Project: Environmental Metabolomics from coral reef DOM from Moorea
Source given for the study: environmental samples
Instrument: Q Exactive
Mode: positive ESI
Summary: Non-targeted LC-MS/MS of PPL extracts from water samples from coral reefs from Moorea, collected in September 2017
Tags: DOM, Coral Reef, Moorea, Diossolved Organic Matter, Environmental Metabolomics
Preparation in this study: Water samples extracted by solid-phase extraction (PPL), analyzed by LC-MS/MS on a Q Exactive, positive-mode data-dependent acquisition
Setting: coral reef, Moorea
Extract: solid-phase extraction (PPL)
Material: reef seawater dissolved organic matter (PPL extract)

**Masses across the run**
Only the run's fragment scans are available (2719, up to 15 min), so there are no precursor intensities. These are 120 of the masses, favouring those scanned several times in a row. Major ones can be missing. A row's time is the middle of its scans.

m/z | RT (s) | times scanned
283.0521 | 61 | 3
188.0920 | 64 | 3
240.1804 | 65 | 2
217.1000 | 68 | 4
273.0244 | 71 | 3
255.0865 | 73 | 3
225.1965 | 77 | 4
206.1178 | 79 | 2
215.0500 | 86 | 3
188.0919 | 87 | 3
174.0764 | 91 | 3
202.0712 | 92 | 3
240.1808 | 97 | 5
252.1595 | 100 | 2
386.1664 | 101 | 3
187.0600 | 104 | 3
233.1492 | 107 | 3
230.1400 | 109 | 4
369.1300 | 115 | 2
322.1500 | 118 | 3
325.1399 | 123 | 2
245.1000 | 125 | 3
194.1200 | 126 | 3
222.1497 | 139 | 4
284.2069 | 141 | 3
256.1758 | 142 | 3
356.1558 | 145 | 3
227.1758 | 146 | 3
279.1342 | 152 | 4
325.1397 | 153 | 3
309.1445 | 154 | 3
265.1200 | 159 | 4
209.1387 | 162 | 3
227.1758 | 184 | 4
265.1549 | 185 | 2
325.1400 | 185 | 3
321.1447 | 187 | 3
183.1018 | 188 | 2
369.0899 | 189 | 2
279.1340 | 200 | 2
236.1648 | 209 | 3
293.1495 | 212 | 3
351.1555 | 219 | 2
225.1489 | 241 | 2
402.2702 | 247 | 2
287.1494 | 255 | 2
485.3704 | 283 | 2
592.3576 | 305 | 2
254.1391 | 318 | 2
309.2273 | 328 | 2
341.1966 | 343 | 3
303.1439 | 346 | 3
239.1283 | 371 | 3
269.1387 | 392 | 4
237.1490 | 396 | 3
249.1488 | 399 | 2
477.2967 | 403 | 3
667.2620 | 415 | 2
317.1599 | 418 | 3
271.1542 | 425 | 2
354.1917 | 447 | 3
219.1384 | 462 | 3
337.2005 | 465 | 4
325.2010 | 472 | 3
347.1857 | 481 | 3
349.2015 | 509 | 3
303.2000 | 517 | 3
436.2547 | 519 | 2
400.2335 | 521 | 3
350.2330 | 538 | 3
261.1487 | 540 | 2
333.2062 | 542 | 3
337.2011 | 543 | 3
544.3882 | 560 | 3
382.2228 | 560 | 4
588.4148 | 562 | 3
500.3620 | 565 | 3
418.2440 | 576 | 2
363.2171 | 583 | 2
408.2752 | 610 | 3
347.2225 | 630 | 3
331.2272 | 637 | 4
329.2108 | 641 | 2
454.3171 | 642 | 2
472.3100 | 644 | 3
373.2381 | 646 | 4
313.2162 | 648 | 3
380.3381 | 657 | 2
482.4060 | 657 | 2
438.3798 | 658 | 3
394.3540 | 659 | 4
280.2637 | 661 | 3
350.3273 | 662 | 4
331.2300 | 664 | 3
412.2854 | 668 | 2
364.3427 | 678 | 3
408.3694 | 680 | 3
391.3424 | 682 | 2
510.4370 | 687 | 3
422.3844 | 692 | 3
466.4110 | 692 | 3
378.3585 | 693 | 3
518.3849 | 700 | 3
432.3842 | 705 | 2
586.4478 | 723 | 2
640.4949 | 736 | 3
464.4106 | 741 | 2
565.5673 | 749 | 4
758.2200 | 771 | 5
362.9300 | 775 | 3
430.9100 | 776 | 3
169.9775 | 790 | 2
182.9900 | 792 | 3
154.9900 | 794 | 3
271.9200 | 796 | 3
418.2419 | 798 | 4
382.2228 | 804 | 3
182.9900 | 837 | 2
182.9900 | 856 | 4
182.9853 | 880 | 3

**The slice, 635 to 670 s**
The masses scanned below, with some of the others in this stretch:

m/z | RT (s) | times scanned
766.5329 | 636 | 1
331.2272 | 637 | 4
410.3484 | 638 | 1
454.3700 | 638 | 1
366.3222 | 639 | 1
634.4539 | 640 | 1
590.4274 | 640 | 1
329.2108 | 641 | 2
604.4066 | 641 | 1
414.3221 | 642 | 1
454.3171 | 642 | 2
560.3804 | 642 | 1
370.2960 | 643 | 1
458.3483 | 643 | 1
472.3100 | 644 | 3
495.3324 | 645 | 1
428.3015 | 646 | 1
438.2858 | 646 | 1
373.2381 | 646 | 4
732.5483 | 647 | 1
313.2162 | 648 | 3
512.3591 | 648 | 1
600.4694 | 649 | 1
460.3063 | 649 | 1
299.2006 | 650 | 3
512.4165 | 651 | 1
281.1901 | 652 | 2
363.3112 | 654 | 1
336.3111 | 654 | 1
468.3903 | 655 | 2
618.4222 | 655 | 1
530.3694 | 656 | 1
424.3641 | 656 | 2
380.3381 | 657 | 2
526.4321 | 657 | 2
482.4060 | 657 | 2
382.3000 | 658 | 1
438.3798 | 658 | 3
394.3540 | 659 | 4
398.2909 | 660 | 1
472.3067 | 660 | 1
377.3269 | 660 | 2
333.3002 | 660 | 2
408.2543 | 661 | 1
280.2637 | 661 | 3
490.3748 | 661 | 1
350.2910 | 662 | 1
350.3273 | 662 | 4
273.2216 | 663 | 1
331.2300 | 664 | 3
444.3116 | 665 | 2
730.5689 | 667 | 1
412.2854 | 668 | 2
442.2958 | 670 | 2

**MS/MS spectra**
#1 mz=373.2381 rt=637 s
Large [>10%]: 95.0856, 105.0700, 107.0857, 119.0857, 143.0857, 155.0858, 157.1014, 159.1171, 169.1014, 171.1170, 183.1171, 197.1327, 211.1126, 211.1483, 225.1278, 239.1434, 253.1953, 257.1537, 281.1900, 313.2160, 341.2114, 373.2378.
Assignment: The ion is C23H33O4+. Estimated probability 1.00.
Peak assignments:
  m/z 95.0856 C7H11+
  m/z 105.0700 C8H9+
  m/z 107.0857 C8H11+
  m/z 119.0857 C9H11+
  m/z 143.0857 C11H11+
  m/z 155.0858 C12H11+
  m/z 157.1014 C12H13+
  m/z 159.1171 C12H15+
  m/z 169.1014 C13H13+
  m/z 171.1170 C13H15+
  m/z 183.1171 C14H15+
  m/z 197.1327 C15H17+
  m/z 211.1126 C15H15O+
  m/z 211.1483 C16H19+
  m/z 225.1278 C16H17O+
  m/z 239.1434 C17H19O+
  m/z 253.1953 C19H25+
  m/z 257.1537 C17H21O2+
  m/z 281.1900 C20H25O+ (C3H8O3 lost)
  m/z 313.2160 C21H29O2+ (C2H4O2 lost)
  m/z 341.2114 C22H29O3+ (CH4O lost)
  m/z 373.2378 C23H33O4+ precursor

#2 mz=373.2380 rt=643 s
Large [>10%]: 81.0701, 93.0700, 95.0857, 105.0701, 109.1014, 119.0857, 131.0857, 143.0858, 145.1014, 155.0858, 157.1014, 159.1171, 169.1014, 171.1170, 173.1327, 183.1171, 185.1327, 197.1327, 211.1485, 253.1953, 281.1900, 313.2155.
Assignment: The ion is C23H33O4+. Estimated probability 1.00.
Peak assignments:
  m/z 81.0701 C6H9+
  m/z 93.0700 C7H9+
  m/z 95.0857 C7H11+
  m/z 105.0701 C8H9+
  m/z 109.1014 C8H13+
  m/z 119.0857 C9H11+
  m/z 131.0857 C10H11+
  m/z 143.0858 C11H11+
  m/z 145.1014 C11H13+
  m/z 155.0858 C12H11+
  m/z 157.1014 C12H13+
  m/z 159.1171 C12H15+
  m/z 169.1014 C13H13+
  m/z 171.1170 C13H15+
  m/z 173.1327 C13H17+
  m/z 183.1171 C14H15+
  m/z 185.1327 C14H17+
  m/z 197.1327 C15H17+
  m/z 211.1485 C16H19+
  m/z 253.1953 C19H25+
  m/z 281.1900 C20H25O+ (C3H8O3 lost)
  m/z 313.2155 C21H29O2+ (C2H4O2 lost)

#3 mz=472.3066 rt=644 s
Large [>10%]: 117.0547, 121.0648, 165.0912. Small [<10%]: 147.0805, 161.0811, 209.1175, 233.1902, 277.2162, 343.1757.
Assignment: Best ion formula, uncertain: C28H42NO5+. Estimated probability 0.51.
Peak assignments:
  m/z 117.0547 C5H9O3+
  m/z 121.0648 C8H9O+
  m/z 147.0805 C10H11O+
  m/z 161.0811 C7H13O4+
  m/z 165.0912 C10H13O2+
  m/z 209.1175 C12H17O3+
  m/z 233.1902 C16H25O+
  m/z 277.2162 C18H29O2+

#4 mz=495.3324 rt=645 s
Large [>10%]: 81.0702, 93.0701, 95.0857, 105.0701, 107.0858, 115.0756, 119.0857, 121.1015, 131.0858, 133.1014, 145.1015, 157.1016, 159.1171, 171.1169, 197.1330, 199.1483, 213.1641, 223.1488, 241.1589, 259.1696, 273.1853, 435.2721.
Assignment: C28H47O7+; most likely C28H46O7 as [M+H]+. No structure assigned. Estimated probability 0.88.
Peak assignments:
  m/z 81.0702 C6H9+
  m/z 93.0701 C7H9+
  m/z 95.0857 C7H11+
  m/z 105.0701 C8H9+
  m/z 107.0858 C8H11+
  m/z 115.0756 C6H11O2+
  m/z 119.0857 C9H11+
  m/z 121.1015 C9H13+
  m/z 131.0858 C10H11+
  m/z 133.1014 C10H13+
  m/z 145.1015 C11H13+
  m/z 157.1016 C12H13+
  m/z 159.1171 C12H15+
  m/z 171.1169 C13H15+
  m/z 197.1330 C15H17+
  m/z 199.1483 C15H19+
  m/z 213.1641 C16H21+
  m/z 223.1488 C17H19+
  m/z 241.1589 C17H21O+
  m/z 259.1696 C17H23O2+
  m/z 273.1853 C18H25O2+

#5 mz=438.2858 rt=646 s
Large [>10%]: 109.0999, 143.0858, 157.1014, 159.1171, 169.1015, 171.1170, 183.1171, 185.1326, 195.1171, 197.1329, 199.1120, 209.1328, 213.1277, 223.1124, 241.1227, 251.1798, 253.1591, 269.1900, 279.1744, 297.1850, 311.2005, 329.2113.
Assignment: C24H40NO6+; most likely C24H36O6 as [M+NH4]+. No structure assigned. Estimated probability 1.00.
Peak assignments:
  m/z 143.0858 C11H11+
  m/z 157.1014 C12H13+
  m/z 159.1171 C12H15+
  m/z 169.1015 C13H13+
  m/z 171.1170 C13H15+
  m/z 183.1171 C14H15+
  m/z 185.1326 C14H17+
  m/z 195.1171 C15H15+
  m/z 197.1329 C15H17+
  m/z 199.1120 C14H15O+
  m/z 209.1328 C16H17+
  m/z 213.1277 C15H17O+
  m/z 223.1124 C16H15O+
  m/z 311.2005 C21H27O2+
  m/z 329.2113 C21H29O3+

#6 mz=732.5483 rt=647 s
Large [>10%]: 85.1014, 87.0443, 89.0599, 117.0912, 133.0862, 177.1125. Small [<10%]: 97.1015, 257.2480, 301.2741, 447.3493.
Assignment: [M+NH4]+ of C36H74O13; a weak lead is CCCCCCCCCCCCOCCOCCOCCOCCOCCOCCOCCOCCOCCOCCOCCOCCO or something close to it. Estimated probability 0.54.
Peak assignments:
  m/z 85.1014 C6H13+
  m/z 87.0443 C4H7O2+
  m/z 89.0599 C4H9O2+
  m/z 97.1015 C7H13+
  m/z 117.0912 C6H13O2+
  m/z 133.0862 C6H13O3+
  m/z 177.1125 C8H17O4+
  m/z 257.2480 C16H33O2+
  m/z 301.2741 C18H37O3+

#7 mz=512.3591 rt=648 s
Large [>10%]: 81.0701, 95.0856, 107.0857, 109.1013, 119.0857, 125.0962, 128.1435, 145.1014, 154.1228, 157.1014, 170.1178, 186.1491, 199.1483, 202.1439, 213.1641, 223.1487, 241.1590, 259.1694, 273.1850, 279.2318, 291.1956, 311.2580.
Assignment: Appears at about the same time as scan 4, and together they fit one molecule, C28H46O7, as [M+H]+ there and [M+NH4]+ here. The ion is then C28H50NO7+.
Peak assignments:
  m/z 81.0701 C6H9+
  m/z 95.0856 C7H11+
  m/z 107.0857 C8H11+
  m/z 109.1013 C8H13+
  m/z 119.0857 C9H11+
  m/z 125.0962 C8H13O+
  m/z 128.1435 C8H18N+
  m/z 145.1014 C11H13+
  m/z 154.1228 C9H16NO+
  m/z 157.1014 C12H13+
  m/z 170.1178 C9H16NO2+
  m/z 186.1491 C10H20NO2+
  m/z 199.1483 C15H19+
  m/z 202.1439 C10H20NO3+
  m/z 213.1641 C16H21+
  m/z 223.1487 C17H19+
  m/z 241.1590 C17H21O+
  m/z 259.1694 C17H23O2+
  m/z 273.1850 C18H25O2+
  m/z 279.2318 C18H31O2+
  m/z 291.1956 C18H27O3+
  m/z 311.2580 C19H35O3+

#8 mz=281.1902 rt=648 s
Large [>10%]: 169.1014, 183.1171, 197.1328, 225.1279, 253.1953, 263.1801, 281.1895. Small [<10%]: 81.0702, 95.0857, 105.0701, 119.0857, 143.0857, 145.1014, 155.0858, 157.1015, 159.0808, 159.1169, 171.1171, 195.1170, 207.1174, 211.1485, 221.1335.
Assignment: The ion is C20H25O+. Estimated probability 1.00.
Peak assignments:
  m/z 81.0702 C6H9+
  m/z 95.0857 C7H11+
  m/z 105.0701 C8H9+
  m/z 119.0857 C9H11+
  m/z 143.0857 C11H11+
  m/z 145.1014 C11H13+
  m/z 155.0858 C12H11+
  m/z 157.1015 C12H13+
  m/z 159.0808 C11H11O+
  m/z 159.1169 C12H15+
  m/z 169.1014 C13H13+
  m/z 171.1171 C13H15+
  m/z 183.1171 C14H15+ (C6H10O lost)
  m/z 195.1170 C15H15+ (C5H10O lost)
  m/z 197.1328 C15H17+ (C5H8O lost)
  m/z 207.1174 C16H15+ (C4H10O lost)
  m/z 211.1485 C16H19+ (C4H6O lost)
  m/z 221.1335 C17H17+ (C3H8O lost)
  m/z 225.1279 C16H17O+ (C4H8 lost)
  m/z 253.1953 C19H25+ (CO lost)
  m/z 263.1801 C20H23+ (H2O lost)
  m/z 281.1895 C20H25O+ precursor

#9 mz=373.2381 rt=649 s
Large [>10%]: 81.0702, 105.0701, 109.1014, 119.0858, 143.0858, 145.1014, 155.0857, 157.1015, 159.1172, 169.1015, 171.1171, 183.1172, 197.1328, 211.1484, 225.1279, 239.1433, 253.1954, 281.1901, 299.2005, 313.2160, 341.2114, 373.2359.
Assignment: The ion is C23H33O4+. Estimated probability 1.00.
Peak assignments:
  m/z 81.0702 C6H9+
  m/z 105.0701 C8H9+
  m/z 109.1014 C8H13+
  m/z 119.0858 C9H11+
  m/z 143.0858 C11H11+
  m/z 145.1014 C11H13+
  m/z 155.0857 C12H11+
  m/z 157.1015 C12H13+
  m/z 159.1172 C12H15+
  m/z 169.1015 C13H13+
  m/z 171.1171 C13H15+
  m/z 183.1172 C14H15+
  m/z 197.1328 C15H17+
  m/z 211.1484 C16H19+
  m/z 225.1279 C16H17O+
  m/z 239.1433 C17H19O+
  m/z 253.1954 C19H25+
  m/z 281.1901 C20H25O+ (C3H8O3 lost)
  m/z 299.2005 C20H27O2+ (C3H6O2 lost)
  m/z 313.2160 C21H29O2+ (C2H4O2 lost)
  m/z 341.2114 C22H29O3+ (CH4O lost)
  m/z 373.2359 C23H33O4+ precursor

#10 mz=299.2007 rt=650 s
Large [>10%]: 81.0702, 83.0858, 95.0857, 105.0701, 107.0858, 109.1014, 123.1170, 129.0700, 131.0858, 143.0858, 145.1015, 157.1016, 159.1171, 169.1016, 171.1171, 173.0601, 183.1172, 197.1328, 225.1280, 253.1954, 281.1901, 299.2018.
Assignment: The ion is C20H27O2+. Estimated probability 1.00.
Peak assignments:
  m/z 81.0702 C6H9+
  m/z 83.0858 C6H11+
  m/z 95.0857 C7H11+
  m/z 105.0701 C8H9+
  m/z 107.0858 C8H11+
  m/z 109.1014 C8H13+
  m/z 123.1170 C9H15+
  m/z 129.0700 C10H9+
  m/z 131.0858 C10H11+
  m/z 143.0858 C11H11+
  m/z 145.1015 C11H13+
  m/z 157.1016 C12H13+
  m/z 159.1171 C12H15+
  m/z 169.1016 C13H13+
  m/z 171.1171 C13H15+
  m/z 173.0601 C11H9O2+
  m/z 183.1172 C14H15+
  m/z 197.1328 C15H17+
  m/z 225.1280 C16H17O+ (C4H10O lost)
  m/z 253.1954 C19H25+ (CH2O2 lost)
  m/z 281.1901 C20H25O+ (H2O lost)
  m/z 299.2018 C20H27O2+ precursor

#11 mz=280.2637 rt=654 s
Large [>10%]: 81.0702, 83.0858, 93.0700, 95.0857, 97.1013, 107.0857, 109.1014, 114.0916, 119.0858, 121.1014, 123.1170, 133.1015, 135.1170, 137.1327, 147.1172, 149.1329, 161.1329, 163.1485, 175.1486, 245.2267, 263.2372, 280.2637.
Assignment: The ion is C18H34NO+. Estimated probability 0.99. Likely class: Fatty Acyls.
Peak assignments:
  m/z 81.0702 C6H9+
  m/z 83.0858 C6H11+
  m/z 93.0700 C7H9+
  m/z 95.0857 C7H11+
  m/z 97.1013 C7H13+
  m/z 107.0857 C8H11+
  m/z 109.1014 C8H13+
  m/z 114.0916 C6H12NO+
  m/z 119.0858 C9H11+
  m/z 121.1014 C9H13+
  m/z 123.1170 C9H15+
  m/z 133.1015 C10H13+
  m/z 135.1170 C10H15+
  m/z 137.1327 C10H17+
  m/z 147.1172 C11H15+
  m/z 149.1329 C11H17+
  m/z 163.1485 C12H19+
  m/z 245.2267 C18H29+ (H2O + NH3 lost)
  m/z 263.2372 C18H31O+ (NH3 lost)
  m/z 280.2637 C18H34NO+ precursor

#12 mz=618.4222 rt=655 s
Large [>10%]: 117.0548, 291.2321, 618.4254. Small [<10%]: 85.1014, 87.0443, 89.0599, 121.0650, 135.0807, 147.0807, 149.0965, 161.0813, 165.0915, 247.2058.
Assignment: [M+NH4]+ of C32H56O10; a weak lead is CCCCCCCCCc1ccc(OCCOCCOCCOCCOCCOCCOCCOCC(=O)OC)cc1 or something close to it. Estimated probability 0.52. Likely class: Phenol ethers.
Peak assignments:
  m/z 85.1014 C6H13+
  m/z 87.0443 C4H7O2+
  m/z 89.0599 C4H9O2+
  m/z 117.0548 C5H9O3+
  m/z 121.0650 C8H9O+
  m/z 135.0807 C9H11O+
  m/z 147.0807 C10H11O+
  m/z 149.0965 C10H13O+
  m/z 161.0813 C7H13O4+
  m/z 165.0915 C10H13O2+
  m/z 247.2058 C17H27O+
  m/z 291.2321 C19H31O2+
  m/z 618.4254 C32H60NO10+ precursor
Structure candidates for C32H56O10 [M+NH4]+, most likely first:
  CCCCCCCCCc1ccc(OCCOCCOCCOCCOCCOCCOCCOCC(=O)OC)cc1, p=0.35
  CCCCCCCCCc1ccc(OCCOCCOCCOCCOCCOCCOCCOCCC(=O)O)cc1, p=0.07
  something else, p=0.58

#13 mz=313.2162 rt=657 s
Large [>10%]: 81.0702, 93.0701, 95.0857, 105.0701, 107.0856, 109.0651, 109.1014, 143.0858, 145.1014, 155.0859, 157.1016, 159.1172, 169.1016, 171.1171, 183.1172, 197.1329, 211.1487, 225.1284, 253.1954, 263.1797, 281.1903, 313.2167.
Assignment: The ion is C21H29O2+. Estimated probability 1.00.
Peak assignments:
  m/z 81.0702 C6H9+
  m/z 93.0701 C7H9+
  m/z 95.0857 C7H11+
  m/z 105.0701 C8H9+
  m/z 107.0856 C8H11+
  m/z 109.0651 C7H9O+
  m/z 109.1014 C8H13+
  m/z 143.0858 C11H11+
  m/z 145.1014 C11H13+
  m/z 155.0859 C12H11+
  m/z 157.1016 C12H13+
  m/z 159.1172 C12H15+
  m/z 169.1016 C13H13+
  m/z 171.1171 C13H15+
  m/z 183.1172 C14H15+
  m/z 197.1329 C15H17+
  m/z 211.1487 C16H19+
  m/z 225.1284 C16H17O+ (C5H12O lost)
  m/z 253.1954 C19H25+ (C2H4O2 lost)
  m/z 263.1797 C20H23+
  m/z 281.1903 C20H25O+ (CH4O lost)
  m/z 313.2167 C21H29O2+ precursor

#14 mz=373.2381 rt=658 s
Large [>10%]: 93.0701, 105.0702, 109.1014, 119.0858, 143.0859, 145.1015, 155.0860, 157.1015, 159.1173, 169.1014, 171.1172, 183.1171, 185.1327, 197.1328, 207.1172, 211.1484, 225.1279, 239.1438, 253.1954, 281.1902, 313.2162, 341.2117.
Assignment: The ion is C23H33O4+. Estimated probability 1.00.
Peak assignments:
  m/z 93.0701 C7H9+
  m/z 105.0702 C8H9+
  m/z 109.1014 C8H13+
  m/z 119.0858 C9H11+
  m/z 143.0859 C11H11+
  m/z 145.1015 C11H13+
  m/z 155.0860 C12H11+
  m/z 157.1015 C12H13+
  m/z 159.1173 C12H15+
  m/z 169.1014 C13H13+
  m/z 171.1172 C13H15+
  m/z 183.1171 C14H15+
  m/z 185.1327 C14H17+
  m/z 197.1328 C15H17+
  m/z 211.1484 C16H19+
  m/z 225.1279 C16H17O+
  m/z 239.1438 C17H19O+
  m/z 253.1954 C19H25+
  m/z 281.1902 C20H25O+ (C3H8O3 lost)
  m/z 313.2162 C21H29O2+ (C2H4O2 lost)
  m/z 341.2117 C22H29O3+ (CH4O lost)

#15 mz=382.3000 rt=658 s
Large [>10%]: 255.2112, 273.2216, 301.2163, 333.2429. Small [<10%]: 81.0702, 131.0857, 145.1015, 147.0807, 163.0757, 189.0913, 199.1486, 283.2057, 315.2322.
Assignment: Small ions: 145.1015 C11H13+, 131.0857 C10H11+. No confident formula. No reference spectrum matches.

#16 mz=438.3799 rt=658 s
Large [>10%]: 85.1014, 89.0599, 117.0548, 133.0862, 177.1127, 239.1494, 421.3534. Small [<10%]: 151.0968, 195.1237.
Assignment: C23H52NO6+; most likely C23H48O6 as [M+NH4]+. No structure assigned. Estimated probability 0.97. Likely class: Organooxygen compounds.
Peak assignments:
  m/z 85.1014 C6H13+
  m/z 117.0548 C5H9O3+
  m/z 151.0968 C6H15O4+
  m/z 195.1237 C8H19O5+
  m/z 239.1494 C10H23O6+
  m/z 421.3534 C23H49O6+ (NH3 lost)

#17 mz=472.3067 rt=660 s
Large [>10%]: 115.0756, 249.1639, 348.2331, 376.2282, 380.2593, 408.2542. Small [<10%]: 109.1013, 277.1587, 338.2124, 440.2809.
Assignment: The ion is C28H42NO5+. Estimated probability 0.96.
Peak assignments:
  m/z 109.1013 C8H13+
  m/z 115.0756 C6H11O2+
  m/z 249.1639 C19H21+
  m/z 338.2124 C22H28NO2+
  m/z 376.2282 C25H30NO2+
  m/z 380.2593 C25H34NO2+ (C3H8O3 lost)
  m/z 408.2542 C26H34NO3+
  m/z 440.2809 C27H38NO4+ (CH4O lost)

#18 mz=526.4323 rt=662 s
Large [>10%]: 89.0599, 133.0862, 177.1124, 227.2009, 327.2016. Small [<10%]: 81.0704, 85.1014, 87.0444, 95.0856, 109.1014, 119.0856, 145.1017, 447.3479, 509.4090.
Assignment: C27H60NO8+; most likely C27H56O8 as [M+NH4]+. No structure assigned. Estimated probability 0.94. Likely class: Organooxygen compounds.
Peak assignments:
  m/z 81.0704 C6H9+
  m/z 85.1014 C6H13+
  m/z 87.0444 C4H7O2+
  m/z 95.0856 C7H11+
  m/z 109.1014 C8H13+
  m/z 119.0856 C9H11+
  m/z 145.1017 C11H13+
  m/z 227.2009 C14H27O2+
  m/z 327.2016 C14H31O8+
Structure candidates for C27H56O8 [M+NH4]+, most likely first:
  CCCCCCCCCCCCCOCCOCCOCCOCCOCCOCCOCCO, p=0.19
  CCCCCCCCCCCC(C)OCCOCCOCCOCCOCCOCCOCCO (in silico), p=0.10
  something else, p=0.71

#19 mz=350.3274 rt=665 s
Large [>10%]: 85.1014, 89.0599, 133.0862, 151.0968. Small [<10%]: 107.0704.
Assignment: C19H44NO4+; most likely C19H40O4 as [M+NH4]+. No structure assigned. Estimated probability 0.94. Likely class: Organooxygen compounds.
Peak assignments:
  m/z 85.1014 C6H13+
  m/z 107.0704 C4H11O3+
  m/z 151.0968 C6H15O4+
Structure candidates for C19H40O4 [M+NH4]+, most likely first:
  2-[2-(2-tridecoxyethoxy)ethoxy]ethanol, CCCCCCCCCCCCCOCCOCCOCCO, p=0.50
  2-[2-(2-tridecan-2-yloxyethoxy)ethoxy]ethanol, CCCCCCCCCCCC(C)OCCOCCOCCO, p=0.09
  something else, p=0.41

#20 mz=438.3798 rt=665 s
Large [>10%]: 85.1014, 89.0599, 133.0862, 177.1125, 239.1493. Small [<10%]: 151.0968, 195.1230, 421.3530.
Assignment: C23H52NO6+; most likely C23H48O6 as [M+NH4]+. No structure assigned. Estimated probability 0.98. Likely class: Organooxygen compounds.
Peak assignments:
  m/z 85.1014 C6H13+
  m/z 151.0968 C6H15O4+
  m/z 195.1230 C8H19O5+
  m/z 239.1493 C10H23O6+
  m/z 421.3530 C23H49O6+ (NH3 lost)

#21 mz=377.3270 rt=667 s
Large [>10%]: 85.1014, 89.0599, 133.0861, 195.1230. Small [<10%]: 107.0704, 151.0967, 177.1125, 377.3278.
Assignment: The ion is C21H45O5+. Estimated probability 1.00.
Peak assignments:
  m/z 85.1014 C6H13+
  m/z 107.0704 C4H11O3+
  m/z 151.0967 C6H15O4+
  m/z 195.1230 C8H19O5+
  m/z 377.3278 C21H45O5+ precursor

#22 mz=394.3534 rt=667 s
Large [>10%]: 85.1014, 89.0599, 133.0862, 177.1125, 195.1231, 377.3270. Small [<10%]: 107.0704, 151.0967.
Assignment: C21H48NO5+; most likely C21H44O5 as [M+NH4]+. No structure assigned. Estimated probability 0.95. Likely class: Organooxygen compounds.
Peak assignments:
  m/z 85.1014 C6H13+
  m/z 107.0704 C4H11O3+
  m/z 151.0967 C6H15O4+
  m/z 195.1231 C8H19O5+
  m/z 377.3270 C21H45O5+ (NH3 lost)
Structure candidates for C21H44O5 [M+NH4]+, most likely first:
  2-[2-[2-(2-tridecoxyethoxy)ethoxy]ethoxy]ethanol, CCCCCCCCCCCCCOCCOCCOCCOCCO, p=0.13
  2-[2-[2-(2-tridecan-7-yloxyethoxy)ethoxy]ethoxy]ethanol, CCCCCCC(CCCCCC)OCCOCCOCCOCCO, p=0.06
  CCCCCCCCCCCC(C)OCCOCCOCCOCCO (in silico), p=0.04
  something else, p=0.77

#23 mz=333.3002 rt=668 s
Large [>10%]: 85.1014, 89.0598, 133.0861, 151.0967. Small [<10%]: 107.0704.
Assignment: Elutes with scan 19, and the two masses fit one molecule, C19H40O4, as [M+NH4]+ there and [M+H]+ here. So this ion is probably C19H41O4+.
Peak assignments:
  m/z 85.1014 C6H13+
  m/z 107.0704 C4H11O3+
  m/z 151.0967 C6H15O4+

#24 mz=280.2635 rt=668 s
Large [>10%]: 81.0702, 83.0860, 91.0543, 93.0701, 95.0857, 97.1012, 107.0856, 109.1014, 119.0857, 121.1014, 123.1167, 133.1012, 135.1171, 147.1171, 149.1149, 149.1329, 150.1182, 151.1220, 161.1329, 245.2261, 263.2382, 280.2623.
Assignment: The ion is C18H34NO+. Estimated probability 0.99.
Peak assignments:
  m/z 81.0702 C6H9+
  m/z 83.0860 C6H11+
  m/z 91.0543 C7H7+
  m/z 93.0701 C7H9+
  m/z 95.0857 C7H11+
  m/z 97.1012 C7H13+
  m/z 107.0856 C8H11+
  m/z 109.1014 C8H13+
  m/z 119.0857 C9H11+
  m/z 121.1014 C9H13+
  m/z 123.1167 C9H15+
  m/z 133.1012 C10H13+
  m/z 135.1171 C10H15+
  m/z 147.1171 C11H15+
  m/z 149.1329 C11H17+
  m/z 245.2261 C18H29+ (H2O + NH3 lost)
  m/z 263.2382 C18H31O+ (NH3 lost)
  m/z 280.2623 C18H34NO+ precursor

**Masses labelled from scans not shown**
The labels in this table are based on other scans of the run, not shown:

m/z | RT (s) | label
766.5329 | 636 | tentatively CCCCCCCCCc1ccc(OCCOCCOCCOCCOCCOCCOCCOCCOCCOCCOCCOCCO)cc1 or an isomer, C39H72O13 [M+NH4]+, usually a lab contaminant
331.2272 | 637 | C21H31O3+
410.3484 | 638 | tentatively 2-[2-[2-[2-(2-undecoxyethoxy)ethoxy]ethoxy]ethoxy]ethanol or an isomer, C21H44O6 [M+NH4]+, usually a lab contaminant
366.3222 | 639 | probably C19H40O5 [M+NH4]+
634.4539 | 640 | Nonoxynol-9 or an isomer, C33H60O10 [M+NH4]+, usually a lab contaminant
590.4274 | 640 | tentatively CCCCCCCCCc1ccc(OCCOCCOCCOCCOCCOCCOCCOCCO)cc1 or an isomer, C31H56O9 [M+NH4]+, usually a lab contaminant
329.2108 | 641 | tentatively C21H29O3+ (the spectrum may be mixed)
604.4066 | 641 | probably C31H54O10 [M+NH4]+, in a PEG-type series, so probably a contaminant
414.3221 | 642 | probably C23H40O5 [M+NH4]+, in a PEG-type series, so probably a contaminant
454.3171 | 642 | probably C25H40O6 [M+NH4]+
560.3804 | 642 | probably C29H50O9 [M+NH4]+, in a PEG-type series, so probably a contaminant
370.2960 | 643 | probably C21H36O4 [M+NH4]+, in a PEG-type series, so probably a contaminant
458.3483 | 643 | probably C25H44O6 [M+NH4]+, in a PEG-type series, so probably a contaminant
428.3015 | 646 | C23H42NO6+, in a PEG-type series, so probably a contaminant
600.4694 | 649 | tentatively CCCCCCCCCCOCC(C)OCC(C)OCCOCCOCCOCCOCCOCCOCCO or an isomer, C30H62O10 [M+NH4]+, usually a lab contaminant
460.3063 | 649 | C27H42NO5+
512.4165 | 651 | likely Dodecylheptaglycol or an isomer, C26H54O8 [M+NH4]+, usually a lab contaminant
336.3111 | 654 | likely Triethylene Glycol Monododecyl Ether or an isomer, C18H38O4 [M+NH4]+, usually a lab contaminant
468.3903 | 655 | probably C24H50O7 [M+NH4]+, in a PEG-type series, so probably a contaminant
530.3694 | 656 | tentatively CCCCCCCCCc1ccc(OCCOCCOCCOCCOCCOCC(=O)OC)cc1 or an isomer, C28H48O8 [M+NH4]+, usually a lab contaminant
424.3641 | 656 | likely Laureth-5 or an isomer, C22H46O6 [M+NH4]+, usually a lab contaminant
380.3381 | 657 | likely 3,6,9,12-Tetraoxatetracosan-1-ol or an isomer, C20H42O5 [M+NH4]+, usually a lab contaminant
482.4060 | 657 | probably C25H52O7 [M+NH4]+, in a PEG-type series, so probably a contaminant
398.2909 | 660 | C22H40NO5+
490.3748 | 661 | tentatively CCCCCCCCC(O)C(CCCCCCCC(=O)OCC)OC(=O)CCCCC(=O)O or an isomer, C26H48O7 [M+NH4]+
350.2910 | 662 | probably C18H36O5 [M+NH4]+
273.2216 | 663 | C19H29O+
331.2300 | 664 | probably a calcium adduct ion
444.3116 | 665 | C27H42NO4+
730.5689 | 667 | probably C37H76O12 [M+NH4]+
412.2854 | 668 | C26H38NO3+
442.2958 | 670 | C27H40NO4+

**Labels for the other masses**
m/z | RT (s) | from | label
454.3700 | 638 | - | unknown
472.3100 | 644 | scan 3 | tentatively C28H42NO5+
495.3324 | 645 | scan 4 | probably C28H46O7 [M+H]+
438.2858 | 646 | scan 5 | probably C24H36O6 [M+NH4]+
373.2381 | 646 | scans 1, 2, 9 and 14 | C23H33O4+
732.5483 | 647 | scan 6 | tentatively CCCCCCCCCCCCOCCOCCOCCOCCOCCOCCOCCOCCOCCOCCOCCOCCO or an isomer, C36H74O13 [M+NH4]+, usually a lab contaminant
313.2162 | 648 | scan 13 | C21H29O2+
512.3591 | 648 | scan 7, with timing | probably [M+NH4]+ of the molecule that gives 495.3324 (C28H46O7)
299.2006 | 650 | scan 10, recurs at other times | C20H27O2+ (perhaps background, or a peak's tail)
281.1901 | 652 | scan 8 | C20H25O+
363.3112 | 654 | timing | probably [M+H]+ of the molecule that gives 380.3381 (likely 3,6,9,12-Tetraoxatetracosan-1-ol or an isomer), usually a lab contaminant
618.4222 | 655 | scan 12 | tentatively CCCCCCCCCc1ccc(OCCOCCOCCOCCOCCOCCOCCOCC(=O)OC)cc1 or an isomer, C32H56O10 [M+NH4]+, usually a lab contaminant
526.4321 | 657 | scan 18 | probably C27H56O8 [M+NH4]+, in a PEG-type series, so probably a contaminant
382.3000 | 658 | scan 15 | unknown
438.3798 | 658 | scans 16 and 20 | probably C23H48O6 [M+NH4]+, in a PEG-type series, so probably a contaminant
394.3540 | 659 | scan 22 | probably C21H44O5 [M+NH4]+, in a PEG-type series, so probably a contaminant
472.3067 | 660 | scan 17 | C28H42NO5+
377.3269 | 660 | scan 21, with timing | probably [M+H]+ of the molecule that gives 394.3540 (C21H44O5), in a PEG-type series, so probably a contaminant
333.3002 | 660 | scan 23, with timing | probably [M+H]+ of the molecule that gives 350.3273 (C19H40O4), in a PEG-type series, so probably a contaminant
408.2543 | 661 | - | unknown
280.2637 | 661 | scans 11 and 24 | C18H34NO+
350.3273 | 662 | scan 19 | probably C19H40O4 [M+NH4]+, in a PEG-type series, so probably a contaminant

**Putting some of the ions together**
- At 645 s, 2 masses probably come from one molecule, C28H46O7: 495.3324 [M+H]+ and 512.3591 [M+NH4]+.
- At 657 s, 2 masses probably come from one molecule, likely 3,6,9,12-Tetraoxatetracosan-1-ol or an isomer (C20H42O5), usually a lab contaminant: 380.3381 [M+NH4]+ and 363.3112 [M+H]+.
- At 659 s, 2 masses probably come from one molecule, C21H44O5, in a PEG-type series, so probably a contaminant: 394.3540 [M+NH4]+ and 377.3269 [M+H]+.
- At 662 s, 2 masses probably come from one molecule, C19H40O4, in a PEG-type series, so probably a contaminant: 350.3273 [M+NH4]+ and 333.3002 [M+H]+.